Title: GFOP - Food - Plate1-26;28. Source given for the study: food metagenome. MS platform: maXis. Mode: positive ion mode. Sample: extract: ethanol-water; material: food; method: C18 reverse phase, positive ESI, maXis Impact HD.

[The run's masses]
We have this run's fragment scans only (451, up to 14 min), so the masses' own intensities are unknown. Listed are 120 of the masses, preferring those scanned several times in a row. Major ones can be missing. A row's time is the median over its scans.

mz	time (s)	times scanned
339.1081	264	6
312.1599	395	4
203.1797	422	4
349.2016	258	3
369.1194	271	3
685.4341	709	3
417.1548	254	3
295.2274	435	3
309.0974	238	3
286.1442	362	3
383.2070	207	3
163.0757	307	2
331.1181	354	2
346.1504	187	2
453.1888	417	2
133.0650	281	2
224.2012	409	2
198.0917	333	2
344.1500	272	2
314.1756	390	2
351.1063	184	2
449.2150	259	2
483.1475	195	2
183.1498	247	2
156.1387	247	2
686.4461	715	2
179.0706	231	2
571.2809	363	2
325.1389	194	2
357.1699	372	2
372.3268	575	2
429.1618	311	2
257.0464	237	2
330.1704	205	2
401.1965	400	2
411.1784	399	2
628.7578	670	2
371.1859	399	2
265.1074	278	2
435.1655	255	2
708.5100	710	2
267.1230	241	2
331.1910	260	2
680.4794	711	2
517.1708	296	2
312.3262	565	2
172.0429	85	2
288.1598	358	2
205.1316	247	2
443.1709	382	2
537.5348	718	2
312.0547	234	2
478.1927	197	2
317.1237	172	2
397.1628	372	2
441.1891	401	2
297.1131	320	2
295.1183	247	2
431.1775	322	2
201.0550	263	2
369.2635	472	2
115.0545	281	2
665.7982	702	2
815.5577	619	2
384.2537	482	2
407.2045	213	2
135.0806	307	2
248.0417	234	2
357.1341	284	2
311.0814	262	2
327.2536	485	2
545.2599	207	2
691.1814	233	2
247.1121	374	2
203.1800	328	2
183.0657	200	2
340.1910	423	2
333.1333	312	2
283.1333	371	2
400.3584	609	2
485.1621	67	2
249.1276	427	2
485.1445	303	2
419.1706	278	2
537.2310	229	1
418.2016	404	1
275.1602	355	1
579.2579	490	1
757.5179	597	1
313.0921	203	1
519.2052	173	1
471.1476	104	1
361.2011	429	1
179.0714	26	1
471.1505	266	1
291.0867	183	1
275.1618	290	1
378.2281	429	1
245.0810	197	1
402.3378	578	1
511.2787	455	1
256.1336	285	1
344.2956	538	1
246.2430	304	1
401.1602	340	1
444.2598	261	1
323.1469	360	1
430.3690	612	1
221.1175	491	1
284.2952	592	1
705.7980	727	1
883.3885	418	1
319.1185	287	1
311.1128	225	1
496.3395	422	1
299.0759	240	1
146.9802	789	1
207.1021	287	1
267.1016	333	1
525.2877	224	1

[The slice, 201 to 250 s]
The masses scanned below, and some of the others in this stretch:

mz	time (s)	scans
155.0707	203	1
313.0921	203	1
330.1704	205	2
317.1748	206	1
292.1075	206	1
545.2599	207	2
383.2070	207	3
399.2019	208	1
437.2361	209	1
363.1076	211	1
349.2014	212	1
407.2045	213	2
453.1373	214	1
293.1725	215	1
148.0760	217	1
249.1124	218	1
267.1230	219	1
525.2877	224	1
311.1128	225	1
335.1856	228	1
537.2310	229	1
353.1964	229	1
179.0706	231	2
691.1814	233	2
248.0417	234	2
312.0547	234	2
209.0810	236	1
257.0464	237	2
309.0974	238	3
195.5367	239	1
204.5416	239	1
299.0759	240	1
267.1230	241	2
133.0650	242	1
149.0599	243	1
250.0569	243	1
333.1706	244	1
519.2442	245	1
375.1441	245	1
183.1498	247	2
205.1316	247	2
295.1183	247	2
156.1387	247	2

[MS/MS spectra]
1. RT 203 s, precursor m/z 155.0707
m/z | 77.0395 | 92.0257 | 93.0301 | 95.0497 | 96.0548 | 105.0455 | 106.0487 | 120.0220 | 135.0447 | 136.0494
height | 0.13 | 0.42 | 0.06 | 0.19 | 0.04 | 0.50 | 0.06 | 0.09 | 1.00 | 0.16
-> C8H11O3+; most likely C8H10O3 as [M+H]+. No structure assigned.

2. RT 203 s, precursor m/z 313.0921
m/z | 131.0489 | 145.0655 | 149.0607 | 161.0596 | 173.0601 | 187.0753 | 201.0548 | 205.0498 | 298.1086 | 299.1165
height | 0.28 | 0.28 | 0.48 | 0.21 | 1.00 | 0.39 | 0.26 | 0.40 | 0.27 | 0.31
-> Composition C14H17O8+; not identified further. Confidence 0.96.
Annotated peaks: 131.0489: C9H7O+ | 145.0655: C10H9O+ | 149.0607: C9H9O2+ | 161.0596: C10H9O2+ | 173.0601: C11H9O2+ | 187.0753: C12H11O2+ | 201.0548: C12H9O3+ | 205.0498: C11H9O4+

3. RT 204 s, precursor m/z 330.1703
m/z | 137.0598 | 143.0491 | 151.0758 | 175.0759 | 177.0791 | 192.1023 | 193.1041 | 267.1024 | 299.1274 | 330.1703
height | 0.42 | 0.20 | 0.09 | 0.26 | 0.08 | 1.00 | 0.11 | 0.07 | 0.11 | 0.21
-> [M+H]+ of Reticuline (C19H23NO4); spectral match. COc1ccc(CC2c3cc(O)c(OC)cc3CCN2C)cc1O No standard was run, so an isomer is possible. Belongs to Isoquinolines and derivatives.
Annotated peaks: 137.0598: C8H9O2+ (piece *Cc1ccc(OC)c(O)c1) | 143.0491: C10H7O+ | 151.0758: C9H11O2+ | 175.0759: C11H11O2+ | 192.1023: C11H14NO2+ (piece *C1c2cc(O)c(OC)cc2CCN1C) | 267.1024: C17H15O3+ | 299.1274: C18H19O4+ | 330.1703: C19H24NO4+ precursor

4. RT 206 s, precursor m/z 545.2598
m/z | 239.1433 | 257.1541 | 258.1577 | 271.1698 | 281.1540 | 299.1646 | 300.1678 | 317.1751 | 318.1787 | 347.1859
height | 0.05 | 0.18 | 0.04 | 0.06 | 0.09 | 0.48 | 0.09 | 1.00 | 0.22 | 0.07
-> C26H41O12+; most likely C26H40O12 as [M+H]+. No structure assigned. Confidence 0.98.
Annotated peaks: 239.1433: C17H19O+ | 257.1541: C17H21O2+ | 271.1698: C18H23O2+ | 281.1540: C19H21O2+ | 299.1646: C19H23O3+ | 317.1751: C19H25O4+ | 347.1859: C20H27O5+

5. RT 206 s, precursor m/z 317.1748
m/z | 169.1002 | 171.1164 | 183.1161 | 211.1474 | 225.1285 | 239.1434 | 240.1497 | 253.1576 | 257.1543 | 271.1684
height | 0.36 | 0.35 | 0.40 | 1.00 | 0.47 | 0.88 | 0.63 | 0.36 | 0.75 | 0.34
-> Composition C19H25O4+; not identified further. Confidence 0.99.
Annotated peaks: 171.1164: C13H15+ | 225.1285: C16H17O+ | 239.1434: C17H19O+ | 257.1543: C17H21O2+

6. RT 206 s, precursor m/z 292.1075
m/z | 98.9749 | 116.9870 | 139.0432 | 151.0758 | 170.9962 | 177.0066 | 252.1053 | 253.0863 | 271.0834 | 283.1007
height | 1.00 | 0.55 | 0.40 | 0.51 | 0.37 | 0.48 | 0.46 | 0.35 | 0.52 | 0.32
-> Small ions: 151.0758 C9H11O2+.

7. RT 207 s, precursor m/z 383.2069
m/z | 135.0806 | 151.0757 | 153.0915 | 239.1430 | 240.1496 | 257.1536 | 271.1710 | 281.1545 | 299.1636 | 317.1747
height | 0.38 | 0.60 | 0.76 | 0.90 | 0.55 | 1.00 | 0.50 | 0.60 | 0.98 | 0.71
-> C20H31O7+; most likely C20H30O7 as [M+H]+. No structure assigned. Confidence 0.76.
Annotated peaks: 135.0806: C9H11O+ | 151.0757: C9H11O2+ | 153.0915: C9H13O2+ | 239.1430: C17H19O+ | 257.1536: C17H21O2+ | 281.1545: C19H21O2+ | 317.1747: C19H25O4+

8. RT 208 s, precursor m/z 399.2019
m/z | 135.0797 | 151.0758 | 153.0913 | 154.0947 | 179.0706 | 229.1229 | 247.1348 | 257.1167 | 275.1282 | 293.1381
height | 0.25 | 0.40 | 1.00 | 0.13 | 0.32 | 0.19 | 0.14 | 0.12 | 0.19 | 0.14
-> C20H31O8+; most likely C20H30O8 as [M+H]+. No structure assigned. Confidence 0.72.
Annotated peaks: 135.0797: C9H11O+ | 151.0758: C9H11O2+ | 153.0913: C9H13O2+ | 179.0706: C10H11O3+ | 293.1381: C16H21O5+

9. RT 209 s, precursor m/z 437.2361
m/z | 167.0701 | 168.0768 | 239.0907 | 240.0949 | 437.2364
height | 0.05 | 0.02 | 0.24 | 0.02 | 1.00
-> Ion formula probably C18H38NaO10+. Another ion of the same compound would help confirm this.

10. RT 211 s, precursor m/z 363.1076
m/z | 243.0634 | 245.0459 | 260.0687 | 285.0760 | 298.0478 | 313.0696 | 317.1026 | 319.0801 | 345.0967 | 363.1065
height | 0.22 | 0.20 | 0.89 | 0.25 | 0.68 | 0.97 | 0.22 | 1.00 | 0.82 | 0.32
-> C18H19O8+; most likely C18H18O8 as [M+H]+. No structure assigned.

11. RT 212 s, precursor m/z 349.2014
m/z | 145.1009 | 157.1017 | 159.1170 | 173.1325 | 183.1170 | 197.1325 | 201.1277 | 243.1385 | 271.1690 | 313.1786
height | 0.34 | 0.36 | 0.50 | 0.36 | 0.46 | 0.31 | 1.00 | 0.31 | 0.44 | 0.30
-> Composition C20H29O5+; not identified further. Confidence 1.00.
Annotated peaks: 145.1009: C11H13+ | 157.1017: C12H13+ | 159.1170: C12H15+ | 173.1325: C13H17+ | 183.1170: C14H15+ | 197.1325: C15H17+ | 201.1277: C14H17O+ | 243.1385: C16H19O2+ | 271.1690: C18H23O2+

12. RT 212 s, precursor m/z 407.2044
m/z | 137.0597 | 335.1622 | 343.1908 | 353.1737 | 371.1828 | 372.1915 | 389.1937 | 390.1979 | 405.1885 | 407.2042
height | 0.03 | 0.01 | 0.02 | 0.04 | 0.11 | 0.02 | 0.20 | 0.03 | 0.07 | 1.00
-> C20H32NaO7+; most likely C20H32O7 as [M+Na]+. No structure assigned. Confidence 0.96.
Annotated peaks: 137.0597: C8H9O2+ | 389.1937: C20H30NaO6+ | 407.2042: C20H32NaO7+ precursor
Structure candidates for C20H32O7 [M+Na]+, most likely first: Cinnzeylanol, CC1CCC2(O)C3(C)CC4(O)OC2(C1O)C1(O)C3(O)CC(O)(C(C)C)C41C (6%) | CC1(O)CC23CC(O)C4(O)C(C5OC5C4(C)C)C(C)(O)C2(O)CCC1C3O (in silico) (4%) | none of these (90%)

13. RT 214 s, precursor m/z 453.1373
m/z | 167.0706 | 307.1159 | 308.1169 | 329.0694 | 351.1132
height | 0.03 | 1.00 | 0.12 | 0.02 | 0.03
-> Ion formula probably C19H26NaO11+. Confidence 0.90. Class: Organooxygen compounds.
Annotated peaks: 307.1159: C14H20NaO6+

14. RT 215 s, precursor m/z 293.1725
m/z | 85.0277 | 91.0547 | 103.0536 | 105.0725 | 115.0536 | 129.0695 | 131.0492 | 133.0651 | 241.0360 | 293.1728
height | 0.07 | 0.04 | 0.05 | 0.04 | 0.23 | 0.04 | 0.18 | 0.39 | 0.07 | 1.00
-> Small ions: 91.0547 C7H7+.

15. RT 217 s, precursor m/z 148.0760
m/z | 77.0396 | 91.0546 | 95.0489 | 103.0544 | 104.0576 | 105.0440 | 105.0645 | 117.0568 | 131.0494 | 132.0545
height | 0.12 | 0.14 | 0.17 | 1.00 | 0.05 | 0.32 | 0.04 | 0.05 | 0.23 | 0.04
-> Composition C9H10NO+; not identified further. Confidence 1.00.
Annotated peaks: 77.0396: C6H5+ | 91.0546: C7H7+ | 95.0489: C6H7O+ | 103.0544: C8H7+ | 131.0494: C9H7O+

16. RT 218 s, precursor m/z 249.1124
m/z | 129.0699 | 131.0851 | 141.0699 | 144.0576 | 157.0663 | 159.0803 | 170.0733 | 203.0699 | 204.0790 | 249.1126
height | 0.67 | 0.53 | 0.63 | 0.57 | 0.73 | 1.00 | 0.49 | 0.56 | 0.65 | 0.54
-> Composition C14H17O4+; not identified further. Confidence 1.00.
Annotated peaks: 129.0699: C10H9+ | 131.0851: C10H11+ | 141.0699: C11H9+ | 144.0576: C10H8O+• | 159.0803: C11H11O+ | 170.0733: C12H10O+• | 203.0699: C12H11O3+ | 204.0790: C12H12O3+• | 249.1126: C14H17O4+ precursor

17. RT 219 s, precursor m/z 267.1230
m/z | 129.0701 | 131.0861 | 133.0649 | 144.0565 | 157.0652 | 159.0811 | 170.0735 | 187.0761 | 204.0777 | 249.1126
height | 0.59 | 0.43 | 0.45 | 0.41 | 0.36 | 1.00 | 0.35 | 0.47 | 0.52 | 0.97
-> C14H19O5+; most likely C14H18O5 as [M+H]+. No structure assigned. Confidence 0.97.
Annotated peaks: 129.0701: C10H9+ | 131.0861: C10H11+ | 133.0649: C9H9O+ | 144.0565: C10H8O+• | 157.0652: C11H9O+ | 159.0811: C11H11O+ | 170.0735: C12H10O+• | 187.0761: C12H11O2+ | 204.0777: C12H12O3+• | 249.1126: C14H17O4+

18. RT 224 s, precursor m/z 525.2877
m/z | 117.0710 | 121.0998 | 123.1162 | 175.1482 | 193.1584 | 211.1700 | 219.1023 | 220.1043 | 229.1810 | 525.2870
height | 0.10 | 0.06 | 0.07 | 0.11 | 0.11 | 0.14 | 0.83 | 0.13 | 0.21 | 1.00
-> Ion formula probably C22H46NaO12+. Another ion of the same compound would help confirm this. Confidence 0.61.
Annotated peaks: 117.0710: C9H9+ | 123.1162: C9H15+ | 175.1482: C13H19+ | 193.1584: C13H21O+ | 211.1700: C13H23O2+ | 219.1023: C13H15O3+ | 229.1810: C13H25O3+ | 525.2870: C22H46NaO12+ precursor

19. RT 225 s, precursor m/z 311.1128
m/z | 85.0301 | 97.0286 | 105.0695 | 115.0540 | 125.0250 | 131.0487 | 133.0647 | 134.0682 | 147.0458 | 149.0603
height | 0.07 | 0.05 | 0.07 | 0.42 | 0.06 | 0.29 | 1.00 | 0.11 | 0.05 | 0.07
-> Composition C15H19O7+; not identified further. Confidence 0.96.
Annotated peaks: 97.0286: C5H5O2+ | 105.0695: C8H9+ | 115.0540: C9H7+ | 131.0487: C9H7O+ | 133.0647: C9H9O+ | 149.0603: C9H9O2+

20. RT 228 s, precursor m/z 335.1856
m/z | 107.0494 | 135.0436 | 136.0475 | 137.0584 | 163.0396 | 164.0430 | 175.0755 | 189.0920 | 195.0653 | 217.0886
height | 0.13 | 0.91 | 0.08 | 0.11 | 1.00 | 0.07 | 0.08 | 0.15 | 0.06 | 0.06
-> C19H27O5+; most likely C19H26O5 as [M+H]+. No structure assigned. Confidence 0.74.
Annotated peaks: 107.0494: C7H7O+ | 135.0436: C8H7O2+ | 163.0396: C9H7O3+ | 175.0755: C11H11O2+ | 189.0920: C12H13O2+ | 195.0653: C10H11O4+

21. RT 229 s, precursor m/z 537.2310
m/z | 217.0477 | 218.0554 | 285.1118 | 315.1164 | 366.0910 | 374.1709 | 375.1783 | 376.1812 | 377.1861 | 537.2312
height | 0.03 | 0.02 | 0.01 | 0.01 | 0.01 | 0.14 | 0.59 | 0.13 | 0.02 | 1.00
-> C25H38NaO11+; most likely C25H38O11 as [M+Na]+. No structure assigned. Confidence 0.96. Class: Organooxygen compounds.
Annotated peaks: 217.0477: C10H10NaO4+ | 374.1709: C19H27NaO6+• | 375.1783: C19H28NaO6+ | 537.2312: C25H38NaO11+ precursor

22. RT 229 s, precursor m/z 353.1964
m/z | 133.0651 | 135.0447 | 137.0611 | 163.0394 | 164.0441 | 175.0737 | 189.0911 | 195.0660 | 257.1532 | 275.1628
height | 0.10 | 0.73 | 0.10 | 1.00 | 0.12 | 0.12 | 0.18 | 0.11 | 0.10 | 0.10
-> C19H29O6+; most likely C19H28O6 as [M+H]+. No structure assigned. Confidence 0.71.
Annotated peaks: 133.0651: C9H9O+ | 135.0447: C8H7O2+ | 163.0394: C9H7O3+ | 189.0911: C12H13O2+ | 195.0660: C10H11O4+ | 257.1532: C17H21O2+

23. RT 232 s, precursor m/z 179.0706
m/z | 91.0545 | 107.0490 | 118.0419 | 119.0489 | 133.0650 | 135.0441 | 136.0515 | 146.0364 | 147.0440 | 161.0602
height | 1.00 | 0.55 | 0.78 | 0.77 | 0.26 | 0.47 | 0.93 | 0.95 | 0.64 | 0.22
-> C10H11O3+; most likely C10H10O3 as [M+H]+. No structure assigned. Confidence 0.94.
Annotated peaks: 91.0545: C7H7+ | 107.0490: C7H7O+ | 118.0419: C8H6O+• | 119.0489: C8H7O+ | 133.0650: C9H9O+ | 135.0441: C8H7O2+ | 136.0515: C8H8O2+• | 146.0364: C9H6O2+• | 147.0440: C9H7O2+ | 161.0602: C10H9O2+
Structure candidates for C10H10O3 [M+H]+, most likely first: Coniferyl aldehyde, COc1cc(C=CC=O)ccc1O (15%) | 3-(3-hydroxy-4-methoxyphenyl)prop-2-enal, COc1ccc(C=CC=O)cc1O (14%) | 3-(2-hydroxy-3-methoxyphenyl)prop-2-enal, COc1cccc(C=CC=O)c1O (5%) | 3-(3-hydroxy-2-methoxyphenyl)prop-2-enal, COc1c(O)cccc1C=CC=O (4%) | none of these (62%)

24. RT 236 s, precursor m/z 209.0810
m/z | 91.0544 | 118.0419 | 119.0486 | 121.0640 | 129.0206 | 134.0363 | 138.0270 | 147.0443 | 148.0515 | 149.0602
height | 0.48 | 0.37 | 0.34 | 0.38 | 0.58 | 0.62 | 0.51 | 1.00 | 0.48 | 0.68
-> Composition C11H13O4+; not identified further. Confidence 1.00.
Annotated peaks: 91.0544: C7H7+ | 118.0419: C8H6O+• | 119.0486: C8H7O+ | 134.0363: C8H6O2+• | 147.0443: C9H7O2+ | 148.0515: C9H8O2+• | 149.0602: C9H9O2+
Structure candidates for C11H12O4 [M+H]+, most likely first: Sinapaldehyde, COc1cc(C=CC=O)cc(OC)c1O (14%) | none of these (86%)

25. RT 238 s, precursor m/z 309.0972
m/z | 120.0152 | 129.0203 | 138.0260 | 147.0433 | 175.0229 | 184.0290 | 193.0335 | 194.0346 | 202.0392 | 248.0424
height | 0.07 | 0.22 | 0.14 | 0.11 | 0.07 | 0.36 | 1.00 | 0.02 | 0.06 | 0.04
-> Ion formula probably C15H17O7+. A better scan would help confirm this.

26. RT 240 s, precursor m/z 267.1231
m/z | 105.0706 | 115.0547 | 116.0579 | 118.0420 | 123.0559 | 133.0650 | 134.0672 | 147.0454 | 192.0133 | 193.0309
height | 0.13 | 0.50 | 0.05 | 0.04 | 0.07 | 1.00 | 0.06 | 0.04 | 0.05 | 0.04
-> C14H19O5+; most likely C14H18O5 as [M+H]+. No structure assigned. Confidence 0.86.
Annotated peaks: 105.0706: C8H9+ | 115.0547: C9H7+ | 133.0650: C9H9O+

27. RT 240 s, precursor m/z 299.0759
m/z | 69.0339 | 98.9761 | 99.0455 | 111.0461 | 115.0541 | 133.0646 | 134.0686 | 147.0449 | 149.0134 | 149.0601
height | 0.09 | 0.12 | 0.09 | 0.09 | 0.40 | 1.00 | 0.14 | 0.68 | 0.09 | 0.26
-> Small ions: 133.0646 C9H9O+, 69.0339 C4H5O+.

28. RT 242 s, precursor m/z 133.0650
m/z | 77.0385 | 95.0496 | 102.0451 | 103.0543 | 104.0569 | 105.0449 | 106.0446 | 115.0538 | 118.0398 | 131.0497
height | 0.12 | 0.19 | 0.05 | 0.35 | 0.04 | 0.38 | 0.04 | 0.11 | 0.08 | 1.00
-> Composition C9H9O+; not identified further.

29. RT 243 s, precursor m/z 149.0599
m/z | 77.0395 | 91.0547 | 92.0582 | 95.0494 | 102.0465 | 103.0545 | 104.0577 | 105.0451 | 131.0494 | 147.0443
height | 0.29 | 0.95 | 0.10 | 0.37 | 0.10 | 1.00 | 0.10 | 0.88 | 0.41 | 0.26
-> C9H9O2+; most likely C9H8O2 as [M+H]+. No structure assigned. Confidence 0.81.
Annotated peaks: 77.0395: C6H5+ | 91.0547: C7H7+ | 95.0494: C6H7O+ | 102.0465: C8H6+• | 103.0545: C8H7+ | 131.0494: C9H7O+

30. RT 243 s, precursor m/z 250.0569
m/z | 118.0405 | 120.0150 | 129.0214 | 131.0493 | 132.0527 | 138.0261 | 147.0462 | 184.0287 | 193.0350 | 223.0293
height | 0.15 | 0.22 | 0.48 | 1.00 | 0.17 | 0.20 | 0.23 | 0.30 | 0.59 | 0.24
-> Small ions: 118.0405 C6H4N3+. Ranked ion formulas (unconfirmed): C9H16NO3S2+ 0.08.

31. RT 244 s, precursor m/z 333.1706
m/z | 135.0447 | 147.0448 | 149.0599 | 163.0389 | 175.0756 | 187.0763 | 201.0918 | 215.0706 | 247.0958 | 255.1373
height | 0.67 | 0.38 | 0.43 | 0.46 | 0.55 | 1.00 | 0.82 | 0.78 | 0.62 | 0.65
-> Ion formula probably C19H25O5+. Confidence 0.61.
Annotated peaks: 135.0447: C8H7O2+ | 147.0448: C9H7O2+ | 149.0599: C9H9O2+ | 163.0389: C9H7O3+ | 175.0756: C11H11O2+ | 187.0763: C12H11O2+ | 201.0918: C13H13O2+ | 215.0706: C13H11O3+

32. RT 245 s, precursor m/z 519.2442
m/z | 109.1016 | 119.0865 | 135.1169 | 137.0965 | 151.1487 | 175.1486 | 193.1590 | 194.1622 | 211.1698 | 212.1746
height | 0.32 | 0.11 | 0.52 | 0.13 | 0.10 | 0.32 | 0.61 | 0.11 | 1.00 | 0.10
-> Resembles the [M+H]+ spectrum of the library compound (CC1=CC(=O)CC(C)(C)C1CCC(C)OC1OC(COC2OCC(O)C(O)C2O)C(O)C(O)C1O, m/z 505.2643); the precursor differs by +O -H2. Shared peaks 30, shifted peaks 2. Formula C24H38O12, [M+H]+. Likely change: CH2 oxidized to a carbonyl.
Annotated peaks: 109.1016: C8H13+ | 119.0865: C9H11+ | 135.1169: C10H15+ | 137.0965: C9H13O+ | 151.1487: C11H19+ | 175.1486: C13H19+ | 193.1590: C13H21O+ | 211.1698: C13H23O2+

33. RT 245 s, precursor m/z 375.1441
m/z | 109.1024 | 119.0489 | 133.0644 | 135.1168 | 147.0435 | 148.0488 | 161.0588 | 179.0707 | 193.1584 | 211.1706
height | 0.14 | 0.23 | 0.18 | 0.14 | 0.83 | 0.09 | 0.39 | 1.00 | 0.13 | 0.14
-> C20H23O7+; most likely C20H22O7 as [M+H]+. No structure assigned. Confidence 0.73.
Annotated peaks: 109.1024: C8H13+ | 119.0489: C8H7O+ | 133.0644: C9H9O+ | 135.1168: C10H15+ | 147.0435: C9H7O2+ | 179.0707: C10H11O3+
Structure candidates for C20H22O7 [M+H]+, most likely first: Erythro-Guaiacylglycerol-beta-coniferyl aldehyde ether, COc1cc(C(O)C(CO)Oc2ccc(C=CC=O)cc2OC)ccc1O (21%) | COc1cc(C(O)C(O)COc2ccc(C=CC=O)cc2OC)ccc1O (12%) | none of these (67%)

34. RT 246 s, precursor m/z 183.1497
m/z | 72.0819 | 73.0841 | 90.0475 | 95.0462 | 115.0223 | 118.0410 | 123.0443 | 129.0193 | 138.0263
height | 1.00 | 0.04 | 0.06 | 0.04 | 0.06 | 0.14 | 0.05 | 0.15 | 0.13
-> Ion formula probably C10H19N2O+. The call may need more than this one scan.

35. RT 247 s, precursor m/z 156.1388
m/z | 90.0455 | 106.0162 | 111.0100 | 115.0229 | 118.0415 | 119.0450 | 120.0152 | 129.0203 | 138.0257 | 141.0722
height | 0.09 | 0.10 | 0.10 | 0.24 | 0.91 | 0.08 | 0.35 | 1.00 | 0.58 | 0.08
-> Ion formula probably C9H18NO+. Some main peaks are unassigned, so the spectrum may be mixed.

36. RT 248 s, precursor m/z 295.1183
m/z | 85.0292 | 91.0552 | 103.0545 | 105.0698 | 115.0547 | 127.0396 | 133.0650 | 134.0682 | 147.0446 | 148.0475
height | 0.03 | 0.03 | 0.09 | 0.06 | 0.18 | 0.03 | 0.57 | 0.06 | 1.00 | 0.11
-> Composition C15H19O6+; not identified further. Confidence 1.00.
Annotated peaks: 103.0545: C8H7+ | 105.0698: C8H9+ | 115.0547: C9H7+ | 133.0650: C9H9O+ | 147.0446: C9H7O2+

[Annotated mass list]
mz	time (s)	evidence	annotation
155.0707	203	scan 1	probably C8H10O3 [M+H]+
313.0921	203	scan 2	C14H17O8+
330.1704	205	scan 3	putatively Reticuline, C19H23NO4 [M+H]+
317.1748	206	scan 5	C19H25O4+
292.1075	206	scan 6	unknown
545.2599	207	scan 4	probably C26H40O12 [M+H]+
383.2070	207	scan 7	probably C20H30O7 [M+H]+
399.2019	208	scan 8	probably C20H30O8 [M+H]+
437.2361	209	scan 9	tentatively C18H38NaO10+
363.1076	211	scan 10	probably C18H18O8 [M+H]+
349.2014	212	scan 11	C20H29O5+
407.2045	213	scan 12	probably C20H32O7 [M+Na]+
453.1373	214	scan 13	tentatively C19H26NaO11+
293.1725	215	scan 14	unknown
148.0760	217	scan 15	C9H10NO+
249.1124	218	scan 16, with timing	probably [M+H-H2O]+ of the molecule that gives 267.1230 (C14H18O5)
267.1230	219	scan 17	probably C14H18O5 [M+H]+
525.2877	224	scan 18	tentatively C22H46NaO12+
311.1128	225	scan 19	C15H19O7+
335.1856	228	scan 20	probably C19H26O5 [M+H]+
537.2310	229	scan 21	probably C25H38O11 [M+Na]+
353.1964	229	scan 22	probably C19H28O6 [M+H]+
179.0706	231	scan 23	probably C10H10O3 [M+H]+
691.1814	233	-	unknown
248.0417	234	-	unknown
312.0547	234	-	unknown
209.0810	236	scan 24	C11H13O4+
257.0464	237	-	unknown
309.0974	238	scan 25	tentatively C15H17O7+
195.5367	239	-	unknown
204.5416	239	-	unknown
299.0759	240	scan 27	unknown
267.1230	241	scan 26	probably C14H18O5 [M+H]+
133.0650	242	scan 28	probably C9H9O+
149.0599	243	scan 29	probably C9H8O2 [M+H]+
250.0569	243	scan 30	unknown
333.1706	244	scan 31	tentatively C19H25O5+
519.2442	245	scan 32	probably C24H38O12 [M+H]+
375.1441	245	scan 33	probably C20H22O7 [M+H]+
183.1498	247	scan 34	tentatively C10H19N2O+
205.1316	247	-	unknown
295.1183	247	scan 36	C15H19O6+
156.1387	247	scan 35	tentatively C9H18NO+ (the spectrum may be mixed)

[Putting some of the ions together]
- At 219 s, 2 masses probably come from one molecule, C14H18O5: 267.1230 [M+H]+ and 249.1124 [M+H-H2O]+.